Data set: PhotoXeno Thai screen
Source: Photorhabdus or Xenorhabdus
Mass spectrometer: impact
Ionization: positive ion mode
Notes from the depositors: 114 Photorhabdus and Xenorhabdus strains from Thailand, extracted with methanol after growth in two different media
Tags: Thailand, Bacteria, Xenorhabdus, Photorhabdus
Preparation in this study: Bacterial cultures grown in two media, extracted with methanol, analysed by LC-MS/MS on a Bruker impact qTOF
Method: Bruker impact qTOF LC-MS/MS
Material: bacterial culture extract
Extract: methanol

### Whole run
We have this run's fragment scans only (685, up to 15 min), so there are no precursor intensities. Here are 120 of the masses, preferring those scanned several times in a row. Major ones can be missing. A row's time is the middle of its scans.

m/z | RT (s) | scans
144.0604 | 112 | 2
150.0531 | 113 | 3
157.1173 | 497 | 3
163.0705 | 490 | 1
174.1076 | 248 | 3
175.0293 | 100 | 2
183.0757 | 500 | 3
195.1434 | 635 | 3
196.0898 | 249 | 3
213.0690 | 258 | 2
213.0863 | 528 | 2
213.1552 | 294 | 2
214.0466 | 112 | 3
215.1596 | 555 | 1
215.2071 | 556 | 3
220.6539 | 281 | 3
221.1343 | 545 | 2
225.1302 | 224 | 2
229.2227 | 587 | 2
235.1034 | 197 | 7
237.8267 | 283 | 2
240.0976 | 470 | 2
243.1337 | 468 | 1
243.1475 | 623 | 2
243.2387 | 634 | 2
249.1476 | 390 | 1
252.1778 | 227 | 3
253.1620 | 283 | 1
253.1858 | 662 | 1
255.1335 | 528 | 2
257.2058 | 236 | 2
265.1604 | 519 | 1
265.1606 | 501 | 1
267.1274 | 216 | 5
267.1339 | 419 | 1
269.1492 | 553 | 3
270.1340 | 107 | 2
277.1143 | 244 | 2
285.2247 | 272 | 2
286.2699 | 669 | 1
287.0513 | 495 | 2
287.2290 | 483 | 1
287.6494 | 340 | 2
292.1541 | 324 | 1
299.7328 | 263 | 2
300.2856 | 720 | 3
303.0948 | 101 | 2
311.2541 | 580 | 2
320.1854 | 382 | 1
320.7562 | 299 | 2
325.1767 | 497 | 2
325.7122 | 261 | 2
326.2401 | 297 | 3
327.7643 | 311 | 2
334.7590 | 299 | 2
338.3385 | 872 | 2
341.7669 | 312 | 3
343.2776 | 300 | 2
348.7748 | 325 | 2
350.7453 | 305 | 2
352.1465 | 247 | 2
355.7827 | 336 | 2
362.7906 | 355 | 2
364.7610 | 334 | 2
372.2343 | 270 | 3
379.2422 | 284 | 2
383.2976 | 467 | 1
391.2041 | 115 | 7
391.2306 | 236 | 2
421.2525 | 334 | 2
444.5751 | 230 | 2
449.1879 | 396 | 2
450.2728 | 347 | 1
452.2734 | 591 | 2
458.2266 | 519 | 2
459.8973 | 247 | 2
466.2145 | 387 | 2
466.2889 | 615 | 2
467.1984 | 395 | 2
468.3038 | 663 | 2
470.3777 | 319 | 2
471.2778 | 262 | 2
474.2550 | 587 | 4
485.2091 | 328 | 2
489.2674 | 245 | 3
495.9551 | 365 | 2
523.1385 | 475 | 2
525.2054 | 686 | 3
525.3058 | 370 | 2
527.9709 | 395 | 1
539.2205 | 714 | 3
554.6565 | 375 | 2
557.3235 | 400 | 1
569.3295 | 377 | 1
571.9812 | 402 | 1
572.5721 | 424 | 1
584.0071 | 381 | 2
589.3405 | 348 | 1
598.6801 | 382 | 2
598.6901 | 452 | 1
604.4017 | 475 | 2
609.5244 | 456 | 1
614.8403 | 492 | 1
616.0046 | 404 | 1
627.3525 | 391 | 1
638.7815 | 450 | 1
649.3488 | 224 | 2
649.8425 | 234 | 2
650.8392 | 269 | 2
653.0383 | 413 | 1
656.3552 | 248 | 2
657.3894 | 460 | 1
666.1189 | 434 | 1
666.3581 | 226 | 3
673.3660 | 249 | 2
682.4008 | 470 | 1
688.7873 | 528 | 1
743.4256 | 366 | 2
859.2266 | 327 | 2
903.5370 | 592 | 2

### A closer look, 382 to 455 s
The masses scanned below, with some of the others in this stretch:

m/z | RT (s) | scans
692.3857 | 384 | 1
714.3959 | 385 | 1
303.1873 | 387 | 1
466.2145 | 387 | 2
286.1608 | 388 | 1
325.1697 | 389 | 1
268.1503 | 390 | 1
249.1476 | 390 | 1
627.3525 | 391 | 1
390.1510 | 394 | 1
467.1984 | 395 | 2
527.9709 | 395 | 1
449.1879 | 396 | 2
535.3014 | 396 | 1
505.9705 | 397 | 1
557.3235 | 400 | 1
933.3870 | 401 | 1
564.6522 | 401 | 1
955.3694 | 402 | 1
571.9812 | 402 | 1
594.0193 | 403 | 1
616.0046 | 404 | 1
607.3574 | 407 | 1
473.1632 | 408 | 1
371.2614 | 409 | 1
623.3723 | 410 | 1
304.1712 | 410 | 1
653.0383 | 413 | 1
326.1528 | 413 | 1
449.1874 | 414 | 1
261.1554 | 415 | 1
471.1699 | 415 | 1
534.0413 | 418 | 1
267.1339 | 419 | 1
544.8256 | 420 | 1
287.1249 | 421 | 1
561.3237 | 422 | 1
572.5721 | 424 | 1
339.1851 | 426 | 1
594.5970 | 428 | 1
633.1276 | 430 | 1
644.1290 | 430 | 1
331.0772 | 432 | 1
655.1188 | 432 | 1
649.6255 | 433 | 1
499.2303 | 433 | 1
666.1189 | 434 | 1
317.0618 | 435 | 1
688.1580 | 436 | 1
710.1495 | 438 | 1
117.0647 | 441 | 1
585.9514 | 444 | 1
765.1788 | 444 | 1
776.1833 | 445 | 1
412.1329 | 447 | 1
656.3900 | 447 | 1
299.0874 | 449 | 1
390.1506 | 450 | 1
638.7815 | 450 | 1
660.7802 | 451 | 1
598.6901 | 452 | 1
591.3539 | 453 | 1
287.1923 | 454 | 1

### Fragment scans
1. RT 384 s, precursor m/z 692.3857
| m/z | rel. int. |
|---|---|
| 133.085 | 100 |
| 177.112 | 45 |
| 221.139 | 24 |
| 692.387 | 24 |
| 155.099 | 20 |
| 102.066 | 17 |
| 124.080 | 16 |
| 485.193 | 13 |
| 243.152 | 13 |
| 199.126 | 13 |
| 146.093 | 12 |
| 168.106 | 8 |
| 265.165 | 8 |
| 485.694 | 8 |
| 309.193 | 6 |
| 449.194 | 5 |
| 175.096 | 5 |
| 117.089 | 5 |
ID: Ion formula probably C33H58NO14+. A better scan would help confirm this.

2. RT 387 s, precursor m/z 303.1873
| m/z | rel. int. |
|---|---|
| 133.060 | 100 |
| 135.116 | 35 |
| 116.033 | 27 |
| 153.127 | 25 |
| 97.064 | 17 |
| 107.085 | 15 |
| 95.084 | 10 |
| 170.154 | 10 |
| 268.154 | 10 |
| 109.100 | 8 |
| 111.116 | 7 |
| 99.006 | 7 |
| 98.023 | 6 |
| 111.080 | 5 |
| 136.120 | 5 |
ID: Likely formula C14H26N2O5 ([M+H]+, ion C14H27N2O5+). A better scan would help confirm this.

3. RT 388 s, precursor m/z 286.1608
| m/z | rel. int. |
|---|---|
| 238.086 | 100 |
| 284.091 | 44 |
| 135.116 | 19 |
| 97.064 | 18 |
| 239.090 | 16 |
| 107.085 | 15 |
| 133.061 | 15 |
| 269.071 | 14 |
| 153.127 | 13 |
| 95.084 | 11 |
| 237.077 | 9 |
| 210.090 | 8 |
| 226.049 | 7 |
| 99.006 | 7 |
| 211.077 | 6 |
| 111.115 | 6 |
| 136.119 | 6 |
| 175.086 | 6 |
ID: Small ions: 111.115 C8H15+, 107.085 C8H11+.

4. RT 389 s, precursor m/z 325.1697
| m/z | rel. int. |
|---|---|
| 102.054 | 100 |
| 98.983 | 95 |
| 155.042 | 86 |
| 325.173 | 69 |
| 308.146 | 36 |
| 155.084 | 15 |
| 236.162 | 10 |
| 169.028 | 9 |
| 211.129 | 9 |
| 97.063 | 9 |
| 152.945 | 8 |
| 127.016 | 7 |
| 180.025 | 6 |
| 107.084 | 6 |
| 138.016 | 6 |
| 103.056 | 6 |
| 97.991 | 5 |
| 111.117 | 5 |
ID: Appears at about the same time as scan 2, and the two masses fit one molecule, C14H26N2O5, as [M+H]+ there and [M+Na]+ here. That would make the ion C14H26N2NaO5+.
Chance of each structure for C14H26N2O5 [M+Na]+: 3-hydroxydecanoyl asparagine, CCCCCCCC(O)CC(=O)NC(CC(N)=O)C(=O)O (in silico), p=0.15; none of these, p=0.85

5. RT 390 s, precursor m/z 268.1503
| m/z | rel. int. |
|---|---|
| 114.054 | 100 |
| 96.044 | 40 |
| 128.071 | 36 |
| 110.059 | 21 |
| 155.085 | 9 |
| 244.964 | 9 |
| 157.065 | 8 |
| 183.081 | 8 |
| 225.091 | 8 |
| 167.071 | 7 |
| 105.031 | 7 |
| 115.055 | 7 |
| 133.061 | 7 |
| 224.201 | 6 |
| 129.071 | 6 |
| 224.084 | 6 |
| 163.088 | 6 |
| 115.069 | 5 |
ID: Candidate ion formulas, none certain: C14H22NO4+, score 0.21.

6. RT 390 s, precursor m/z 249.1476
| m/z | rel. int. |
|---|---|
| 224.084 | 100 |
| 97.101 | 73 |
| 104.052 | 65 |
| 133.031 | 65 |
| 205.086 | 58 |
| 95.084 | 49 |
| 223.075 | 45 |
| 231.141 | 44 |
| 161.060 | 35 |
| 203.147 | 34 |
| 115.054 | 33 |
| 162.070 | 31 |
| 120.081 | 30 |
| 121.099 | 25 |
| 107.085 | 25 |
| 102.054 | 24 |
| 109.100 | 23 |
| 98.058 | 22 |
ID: Small ions: 97.101 C7H13+.

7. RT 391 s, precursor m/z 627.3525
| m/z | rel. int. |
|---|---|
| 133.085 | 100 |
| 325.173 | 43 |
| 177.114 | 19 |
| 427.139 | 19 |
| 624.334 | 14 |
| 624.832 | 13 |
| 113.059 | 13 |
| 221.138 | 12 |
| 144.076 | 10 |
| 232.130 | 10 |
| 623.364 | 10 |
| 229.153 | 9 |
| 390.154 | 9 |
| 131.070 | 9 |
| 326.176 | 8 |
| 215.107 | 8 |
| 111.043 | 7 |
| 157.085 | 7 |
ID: Comes out with scan 2, and the two masses fit one molecule, C14H26N2O5, as [M+H]+ there and [2M+Na]+ here. That would make the ion C28H52N4NaO10+.
Chance of each structure for C14H26N2O5 [2M+Na]+: 3-hydroxydecanoyl asparagine, CCCCCCCC(O)CC(=O)NC(CC(N)=O)C(=O)O (in silico), p=0.13; NC(=O)CC(NC(=O)CCCCCCCCCO)C(=O)O (in silico), p=0.03; none of these, p=0.84

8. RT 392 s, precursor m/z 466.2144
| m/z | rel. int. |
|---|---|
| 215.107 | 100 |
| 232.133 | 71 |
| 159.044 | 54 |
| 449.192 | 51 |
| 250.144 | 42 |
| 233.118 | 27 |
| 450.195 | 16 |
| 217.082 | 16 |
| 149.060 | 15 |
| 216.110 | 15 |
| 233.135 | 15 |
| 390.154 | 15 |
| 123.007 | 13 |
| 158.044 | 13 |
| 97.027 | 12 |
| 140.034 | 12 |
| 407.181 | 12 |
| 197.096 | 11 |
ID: Fragment formulas: 232.133 C14H18NO2+, 215.107 C14H15O2+. Tentatively CC(=O)NC1CC(=O)OC1C(O)C(=O)NC(CC(C)C)C1Cc2cccc(O)c2C(=O)O1 or a related isomer (C22H28N2O8, [M+NH4]+).
Chance of each structure: CC(=O)NC1CC(=O)OC1C(O)C(=O)NC(CC(C)C)C1Cc2cccc(O)c2C(=O)O1 as [M+NH4]+, p=0.38; CC(=O)NC(CC(N)=O)C(O)C(O)C(=O)NC(CC(C)C)C1Cc2cccc(O)c2C(=O)O1 as [M+H]+, p=0.14; none of these, p=0.48

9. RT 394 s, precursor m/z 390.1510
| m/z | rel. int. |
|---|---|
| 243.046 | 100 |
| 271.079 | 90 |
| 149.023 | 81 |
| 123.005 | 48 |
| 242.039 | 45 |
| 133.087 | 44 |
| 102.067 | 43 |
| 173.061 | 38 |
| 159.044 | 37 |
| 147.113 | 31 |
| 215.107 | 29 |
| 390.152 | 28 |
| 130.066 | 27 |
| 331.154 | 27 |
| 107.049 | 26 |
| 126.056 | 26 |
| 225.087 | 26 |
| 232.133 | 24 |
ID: Likely formula C20H23NO7 ([M+H]+, ion C20H24NO7+). A better scan would help confirm this.
Chance of each structure for C20H23NO7 [M+H]+: AI-77-F, CC(C)CC(NC(=O)C(O)C1C=CC(=O)O1)C1Cc2cccc(O)c2C(=O)O1, p=0.28; none of these, p=0.72

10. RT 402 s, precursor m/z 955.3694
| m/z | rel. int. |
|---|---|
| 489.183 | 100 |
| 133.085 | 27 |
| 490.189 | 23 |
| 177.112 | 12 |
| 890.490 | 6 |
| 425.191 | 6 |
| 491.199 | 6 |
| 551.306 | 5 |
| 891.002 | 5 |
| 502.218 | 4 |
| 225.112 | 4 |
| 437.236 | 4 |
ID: Ion formula probably C44H60N4NaO18+. Another ion of the same compound would help confirm this.

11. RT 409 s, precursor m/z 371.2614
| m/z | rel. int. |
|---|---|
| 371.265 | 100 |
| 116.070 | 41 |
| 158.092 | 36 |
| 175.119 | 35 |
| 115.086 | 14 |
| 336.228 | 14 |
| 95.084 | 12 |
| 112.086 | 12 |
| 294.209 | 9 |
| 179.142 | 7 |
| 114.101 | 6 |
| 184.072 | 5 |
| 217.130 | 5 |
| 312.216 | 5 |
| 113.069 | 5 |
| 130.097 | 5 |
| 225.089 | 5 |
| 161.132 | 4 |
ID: Assigned product ions: 175.119 C6H15N4O2+, 158.092 C6H12N3O2+, 116.070 C5H10NO2+. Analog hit: 3-hydroxyundecanoyl arginine | CCCCCCCCC(O)CC(=O)NC(CCCNC(=N)N)C(=O)O | [M+H]+ | delta +12.0000 | +C. 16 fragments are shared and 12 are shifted. Formula C18H34N4O4, [M+H]+. The formula is firmer than the structure.

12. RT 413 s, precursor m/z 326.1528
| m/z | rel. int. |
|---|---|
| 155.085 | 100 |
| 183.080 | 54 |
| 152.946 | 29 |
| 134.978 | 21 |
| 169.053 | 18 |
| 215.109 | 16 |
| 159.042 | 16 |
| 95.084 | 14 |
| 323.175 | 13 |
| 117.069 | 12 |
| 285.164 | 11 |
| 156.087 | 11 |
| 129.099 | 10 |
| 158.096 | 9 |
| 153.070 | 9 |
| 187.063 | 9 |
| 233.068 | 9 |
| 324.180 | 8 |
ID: Likely formula C14H25NO6 ([M+Na]+, ion C14H25NNaO6+). Another ion of the same compound would help confirm this.

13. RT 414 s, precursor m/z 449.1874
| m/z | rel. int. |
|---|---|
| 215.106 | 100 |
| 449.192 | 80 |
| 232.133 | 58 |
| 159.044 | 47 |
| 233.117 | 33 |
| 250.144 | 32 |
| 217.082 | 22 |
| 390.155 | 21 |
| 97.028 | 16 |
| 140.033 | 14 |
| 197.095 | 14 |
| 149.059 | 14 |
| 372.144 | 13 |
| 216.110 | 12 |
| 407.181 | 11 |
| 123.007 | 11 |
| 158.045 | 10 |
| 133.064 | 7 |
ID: Fragments: 250.144 C14H20NO3+, 233.117 C14H17O3+, 232.133 C14H18NO2+, 217.082 C8H13N2O5+, 215.106 C14H15O2+, 159.044 C10H7O2+. Tentatively CC(=O)NC1CC(=O)OC1C(O)C(=O)NC(CC(C)C)C1Cc2cccc(O)c2C(=O)O1 or a related isomer (C22H28N2O8, [M+H]+).
Chance of each structure for C22H28N2O8 [M+H]+: CC(=O)NC1CC(=O)OC1C(O)C(=O)NC(CC(C)C)C1Cc2cccc(O)c2C(=O)O1, p=0.42; none of these, p=0.58

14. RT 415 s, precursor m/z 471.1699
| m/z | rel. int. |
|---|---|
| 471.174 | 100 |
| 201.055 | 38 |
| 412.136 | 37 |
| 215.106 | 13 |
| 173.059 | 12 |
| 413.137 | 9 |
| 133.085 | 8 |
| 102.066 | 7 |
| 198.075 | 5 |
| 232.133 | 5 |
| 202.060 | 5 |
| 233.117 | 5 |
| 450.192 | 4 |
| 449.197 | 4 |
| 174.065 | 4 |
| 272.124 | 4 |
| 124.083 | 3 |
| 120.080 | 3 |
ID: Elutes with scan 13, and the two masses fit one molecule, C22H28N2O8, as [M+H]+ there and [M+Na]+ here. Assigned ions: 215.106 C14H15O2+, 201.055 C12H9O3+. [M+Na]+ of C22H28N2O8; best candidate, uncertain: CC(=O)NC1CC(=O)OC1C(O)C(=O)NC(CC(C)C)C1Cc2cccc(O)c2C(=O)O1.
Chance of each structure for C22H28N2O8 [M+Na]+: CC(=O)NC1CC(=O)OC1C(O)C(=O)NC(CC(C)C)C1Cc2cccc(O)c2C(=O)O1, p=0.61; none of these, p=0.39

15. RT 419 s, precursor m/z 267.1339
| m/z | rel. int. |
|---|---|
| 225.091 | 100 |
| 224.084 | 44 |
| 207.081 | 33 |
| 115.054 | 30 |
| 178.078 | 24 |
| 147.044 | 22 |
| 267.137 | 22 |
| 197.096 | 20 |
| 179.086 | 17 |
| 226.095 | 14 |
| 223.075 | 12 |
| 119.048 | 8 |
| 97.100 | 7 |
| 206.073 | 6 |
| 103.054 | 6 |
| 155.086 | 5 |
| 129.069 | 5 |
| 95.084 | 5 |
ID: Likely calcium adduct ion: CaC9H25NO5+.

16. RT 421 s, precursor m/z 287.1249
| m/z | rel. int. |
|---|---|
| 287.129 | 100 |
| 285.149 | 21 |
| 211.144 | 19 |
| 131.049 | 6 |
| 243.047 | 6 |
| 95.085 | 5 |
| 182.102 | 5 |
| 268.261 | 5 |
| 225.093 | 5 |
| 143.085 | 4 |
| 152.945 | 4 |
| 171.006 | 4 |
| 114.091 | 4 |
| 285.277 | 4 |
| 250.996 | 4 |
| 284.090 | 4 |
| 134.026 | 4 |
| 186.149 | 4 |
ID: Ion formula probably C17H19O4+. A better scan would help confirm this.

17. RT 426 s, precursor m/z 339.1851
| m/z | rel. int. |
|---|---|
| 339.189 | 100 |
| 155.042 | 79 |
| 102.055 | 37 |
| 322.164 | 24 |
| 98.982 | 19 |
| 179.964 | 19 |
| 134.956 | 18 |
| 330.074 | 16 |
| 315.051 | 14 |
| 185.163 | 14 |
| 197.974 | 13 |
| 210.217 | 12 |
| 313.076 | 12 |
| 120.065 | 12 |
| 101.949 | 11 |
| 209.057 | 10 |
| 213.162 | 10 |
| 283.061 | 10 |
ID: Likely formula C15H28N2O5 ([M+Na]+, ion C15H28N2NaO5+). A better scan would help confirm this.
Chance of each structure for C15H28N2O5 [M+Na]+: 3-hydroxyundecanoyl asparagine, CCCCCCCCC(O)CC(=O)NC(CC(N)=O)C(=O)O (in silico), p=0.10; none of these, p=0.90

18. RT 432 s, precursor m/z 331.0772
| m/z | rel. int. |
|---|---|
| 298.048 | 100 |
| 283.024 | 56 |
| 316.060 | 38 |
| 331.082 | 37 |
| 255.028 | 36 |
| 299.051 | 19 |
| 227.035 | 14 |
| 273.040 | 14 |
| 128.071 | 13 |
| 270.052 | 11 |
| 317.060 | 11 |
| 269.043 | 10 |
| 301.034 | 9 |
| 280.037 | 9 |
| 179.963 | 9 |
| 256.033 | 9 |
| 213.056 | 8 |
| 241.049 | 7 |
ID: Assigned ions: 301.034 C15H9O7+, 273.040 C14H9O6+, 269.043 C15H9O5+, 241.049 C14H9O4+, 227.035 C13H7O4+. Ion formula probably C17H15O7+.

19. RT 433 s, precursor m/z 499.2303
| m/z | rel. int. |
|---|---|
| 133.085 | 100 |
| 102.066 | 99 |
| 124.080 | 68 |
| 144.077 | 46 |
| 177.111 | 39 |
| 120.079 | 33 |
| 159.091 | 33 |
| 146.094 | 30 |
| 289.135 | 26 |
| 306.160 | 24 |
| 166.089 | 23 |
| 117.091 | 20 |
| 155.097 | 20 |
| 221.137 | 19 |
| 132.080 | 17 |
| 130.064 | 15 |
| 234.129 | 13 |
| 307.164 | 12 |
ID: Likely formula C29H30N4O4 ([M+H]+, ion C29H31N4O4+). A better scan would help confirm this.
Chance of each structure for C29H30N4O4 [M+H]+: NC(Cc1c[nH]c2ccccc12)C(=O)NC(Cc1ccccc1)C(=O)NC(Cc1ccccc1)C(=O)O, p=0.40; none of these, p=0.60

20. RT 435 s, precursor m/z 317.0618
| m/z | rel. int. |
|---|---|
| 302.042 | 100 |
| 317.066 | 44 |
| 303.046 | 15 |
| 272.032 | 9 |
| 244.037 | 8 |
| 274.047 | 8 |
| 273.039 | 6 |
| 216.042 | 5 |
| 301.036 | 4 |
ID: Assigned ions: 301.036 C15H9O7+, 273.039 C14H9O6+. Composition C16H13O7+; not identified further.

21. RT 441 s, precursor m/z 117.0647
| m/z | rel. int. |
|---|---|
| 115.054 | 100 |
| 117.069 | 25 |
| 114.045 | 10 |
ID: Ion formula probably C4H9N2O2+. Some main peaks are unassigned, so the spectrum may be mixed.

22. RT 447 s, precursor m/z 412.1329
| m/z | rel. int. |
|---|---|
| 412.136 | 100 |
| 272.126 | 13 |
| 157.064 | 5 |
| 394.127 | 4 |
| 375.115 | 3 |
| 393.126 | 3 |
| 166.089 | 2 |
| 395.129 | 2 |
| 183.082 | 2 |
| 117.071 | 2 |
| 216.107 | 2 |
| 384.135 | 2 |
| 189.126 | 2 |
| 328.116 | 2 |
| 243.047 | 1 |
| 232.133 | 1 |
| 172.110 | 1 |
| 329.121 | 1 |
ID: [M+Na]+ of C20H23NO7; best candidate, uncertain: AI-77-F, CC(C)CC(NC(=O)C(O)C1C=CC(=O)O1)C1Cc2cccc(O)c2C(=O)O1. A better scan would help confirm this.
Chance of each structure for C20H23NO7 [M+Na]+: AI-77-F, CC(C)CC(NC(=O)C(O)C1C=CC(=O)O1)C1Cc2cccc(O)c2C(=O)O1, p=0.56; CC(CO)CC(NC(=O)C(O)C1C=CC(=O)O1)C1Cc2ccccc2C(=O)O1 (in silico), p=0.03; none of these, p=0.41

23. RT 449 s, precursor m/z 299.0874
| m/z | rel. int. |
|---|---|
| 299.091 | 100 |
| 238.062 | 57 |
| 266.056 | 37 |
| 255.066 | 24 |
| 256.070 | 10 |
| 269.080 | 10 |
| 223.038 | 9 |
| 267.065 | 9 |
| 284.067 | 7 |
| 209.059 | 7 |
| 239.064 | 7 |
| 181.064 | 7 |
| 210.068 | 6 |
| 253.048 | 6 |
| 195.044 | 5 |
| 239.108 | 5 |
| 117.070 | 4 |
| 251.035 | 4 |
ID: Fragment formulas: 269.080 C16H13O4+, 255.066 C15H11O4+. Likely formula C17H14O5 ([M+H]+, ion C17H15O5+).

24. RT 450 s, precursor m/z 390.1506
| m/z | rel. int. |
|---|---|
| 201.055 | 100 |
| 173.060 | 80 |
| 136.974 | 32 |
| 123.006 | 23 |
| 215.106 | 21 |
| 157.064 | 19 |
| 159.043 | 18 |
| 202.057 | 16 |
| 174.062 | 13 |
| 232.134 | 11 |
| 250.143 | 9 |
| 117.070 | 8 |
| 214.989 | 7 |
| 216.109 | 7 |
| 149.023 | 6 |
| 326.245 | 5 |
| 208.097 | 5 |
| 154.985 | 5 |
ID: Elutes with scan 22, and together they fit one molecule, C20H23NO7, as [M+Na]+ there and [M+H]+ here. So this ion is probably C20H24NO7+.

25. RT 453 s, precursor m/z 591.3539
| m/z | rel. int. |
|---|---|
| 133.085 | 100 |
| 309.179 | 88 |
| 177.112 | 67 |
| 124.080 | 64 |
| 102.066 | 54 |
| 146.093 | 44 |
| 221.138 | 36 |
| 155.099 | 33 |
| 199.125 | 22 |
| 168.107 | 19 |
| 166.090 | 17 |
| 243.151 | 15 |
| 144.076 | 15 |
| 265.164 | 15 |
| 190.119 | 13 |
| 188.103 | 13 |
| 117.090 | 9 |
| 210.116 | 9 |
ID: Fragment formulas: 177.112 C8H17O4+, 133.085 C6H13O3+. [M+H]+ of C26H54O14; best candidate, uncertain: HO-PEG13-OH, OCCOCCOCCOCCOCCOCCOCCOCCOCCOCCOCCOCCOCCO. Class: Organooxygen compounds.
Chance of each structure for C26H54O14 [M+H]+: HO-PEG13-OH, OCCOCCOCCOCCOCCOCCOCCOCCOCCOCCOCCOCCOCCO, p=0.59; none of these, p=0.41

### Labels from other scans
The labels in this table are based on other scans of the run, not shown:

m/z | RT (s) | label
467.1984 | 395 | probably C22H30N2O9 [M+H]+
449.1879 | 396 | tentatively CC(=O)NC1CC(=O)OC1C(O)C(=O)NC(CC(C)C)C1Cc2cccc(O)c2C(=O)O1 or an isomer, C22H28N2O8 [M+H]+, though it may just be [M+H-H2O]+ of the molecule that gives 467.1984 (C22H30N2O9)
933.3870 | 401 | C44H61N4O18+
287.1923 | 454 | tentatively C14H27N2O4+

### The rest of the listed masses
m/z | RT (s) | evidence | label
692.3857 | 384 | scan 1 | tentatively C33H58NO14+
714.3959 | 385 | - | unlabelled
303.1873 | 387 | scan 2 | probably C14H26N2O5 [M+H]+
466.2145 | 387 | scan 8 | tentatively CC(=O)NC1CC(=O)OC1C(O)C(=O)NC(CC(C)C)C1Cc2cccc(O)c2C(=O)O1 or an isomer, C22H28N2O8 [M+NH4]+
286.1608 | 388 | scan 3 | unlabelled
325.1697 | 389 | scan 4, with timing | probably [M+Na]+ of the molecule that gives 303.1873 (C14H26N2O5)
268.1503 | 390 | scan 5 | unlabelled
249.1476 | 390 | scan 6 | unlabelled
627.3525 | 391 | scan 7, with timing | probably [2M+Na]+ of the molecule that gives 303.1873 (C14H26N2O5)
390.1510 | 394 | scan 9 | probably C20H23NO7 [M+H]+
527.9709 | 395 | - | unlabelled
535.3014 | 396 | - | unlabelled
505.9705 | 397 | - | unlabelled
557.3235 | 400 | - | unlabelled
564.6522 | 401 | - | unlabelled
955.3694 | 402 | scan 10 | tentatively C44H60N4NaO18+
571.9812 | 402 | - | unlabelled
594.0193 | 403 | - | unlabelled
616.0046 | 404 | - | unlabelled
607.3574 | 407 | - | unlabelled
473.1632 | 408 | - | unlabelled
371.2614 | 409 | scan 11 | probably C18H34N4O4 [M+H]+
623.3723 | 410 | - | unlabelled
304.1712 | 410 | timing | probably [M+H]+ of the molecule that gives 326.1528 (C14H25NO6)
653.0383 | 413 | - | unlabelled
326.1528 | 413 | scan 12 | probably C14H25NO6 [M+Na]+
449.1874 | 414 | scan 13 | tentatively CC(=O)NC1CC(=O)OC1C(O)C(=O)NC(CC(C)C)C1Cc2cccc(O)c2C(=O)O1 or an isomer, C22H28N2O8 [M+H]+
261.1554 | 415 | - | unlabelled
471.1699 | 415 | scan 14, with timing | probably [M+Na]+ of the molecule that gives 449.1874 (C22H28N2O8)
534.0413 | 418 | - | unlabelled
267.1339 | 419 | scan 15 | probably a calcium adduct ion
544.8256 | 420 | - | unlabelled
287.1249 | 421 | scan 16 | tentatively C17H19O4+
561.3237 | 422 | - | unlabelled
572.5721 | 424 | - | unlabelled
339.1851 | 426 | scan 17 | probably C15H28N2O5 [M+Na]+
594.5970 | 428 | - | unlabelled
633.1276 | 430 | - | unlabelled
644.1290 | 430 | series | probably an ethoxylated polymer, in a series 44.026 Da apart in neutral mass
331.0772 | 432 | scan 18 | tentatively C17H15O7+
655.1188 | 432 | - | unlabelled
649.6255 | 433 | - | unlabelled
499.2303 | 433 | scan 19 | probably C29H30N4O4 [M+H]+
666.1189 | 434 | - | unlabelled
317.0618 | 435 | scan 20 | C16H13O7+
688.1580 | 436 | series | probably an ethoxylated polymer, in a series 44.026 Da apart in neutral mass
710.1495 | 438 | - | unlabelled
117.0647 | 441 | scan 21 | tentatively C4H9N2O2+ (the spectrum may be mixed)
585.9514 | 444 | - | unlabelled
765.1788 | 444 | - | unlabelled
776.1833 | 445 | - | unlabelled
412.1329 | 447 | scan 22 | tentatively AI-77-F, C20H23NO7 [M+Na]+
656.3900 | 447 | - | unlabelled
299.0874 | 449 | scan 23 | probably C17H14O5 [M+H]+
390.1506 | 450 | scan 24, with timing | probably [M+H]+ of the molecule that gives 412.1329 (tentatively AI-77-F)
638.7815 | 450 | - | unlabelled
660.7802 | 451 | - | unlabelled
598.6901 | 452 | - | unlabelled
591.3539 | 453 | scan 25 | tentatively HO-PEG13-OH, C26H54O14 [M+H]+, usually a lab contaminant

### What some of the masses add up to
- At 387 s, 3 masses probably come from one molecule, C14H26N2O5: 303.1873 [M+H]+, 325.1697 [M+Na]+ and 627.3525 [2M+Na]+.
- At 413 s, 2 masses probably come from one molecule, C14H25NO6: 326.1528 [M+Na]+ and 304.1712 [M+H]+.
- At 414 s, 2 masses probably come from one molecule, tentatively CC(=O)NC1CC(=O)OC1C(O)C(=O)NC(CC(C)C)C1Cc2cccc(O)c2C(=O)O1 or an isomer (C22H28N2O8): 449.1874 [M+H]+ and 471.1699 [M+Na]+.
- At 447 s, 2 masses probably come from one molecule, tentatively AI-77-F (C20H23NO7): 412.1329 [M+Na]+ and 390.1506 [M+H]+.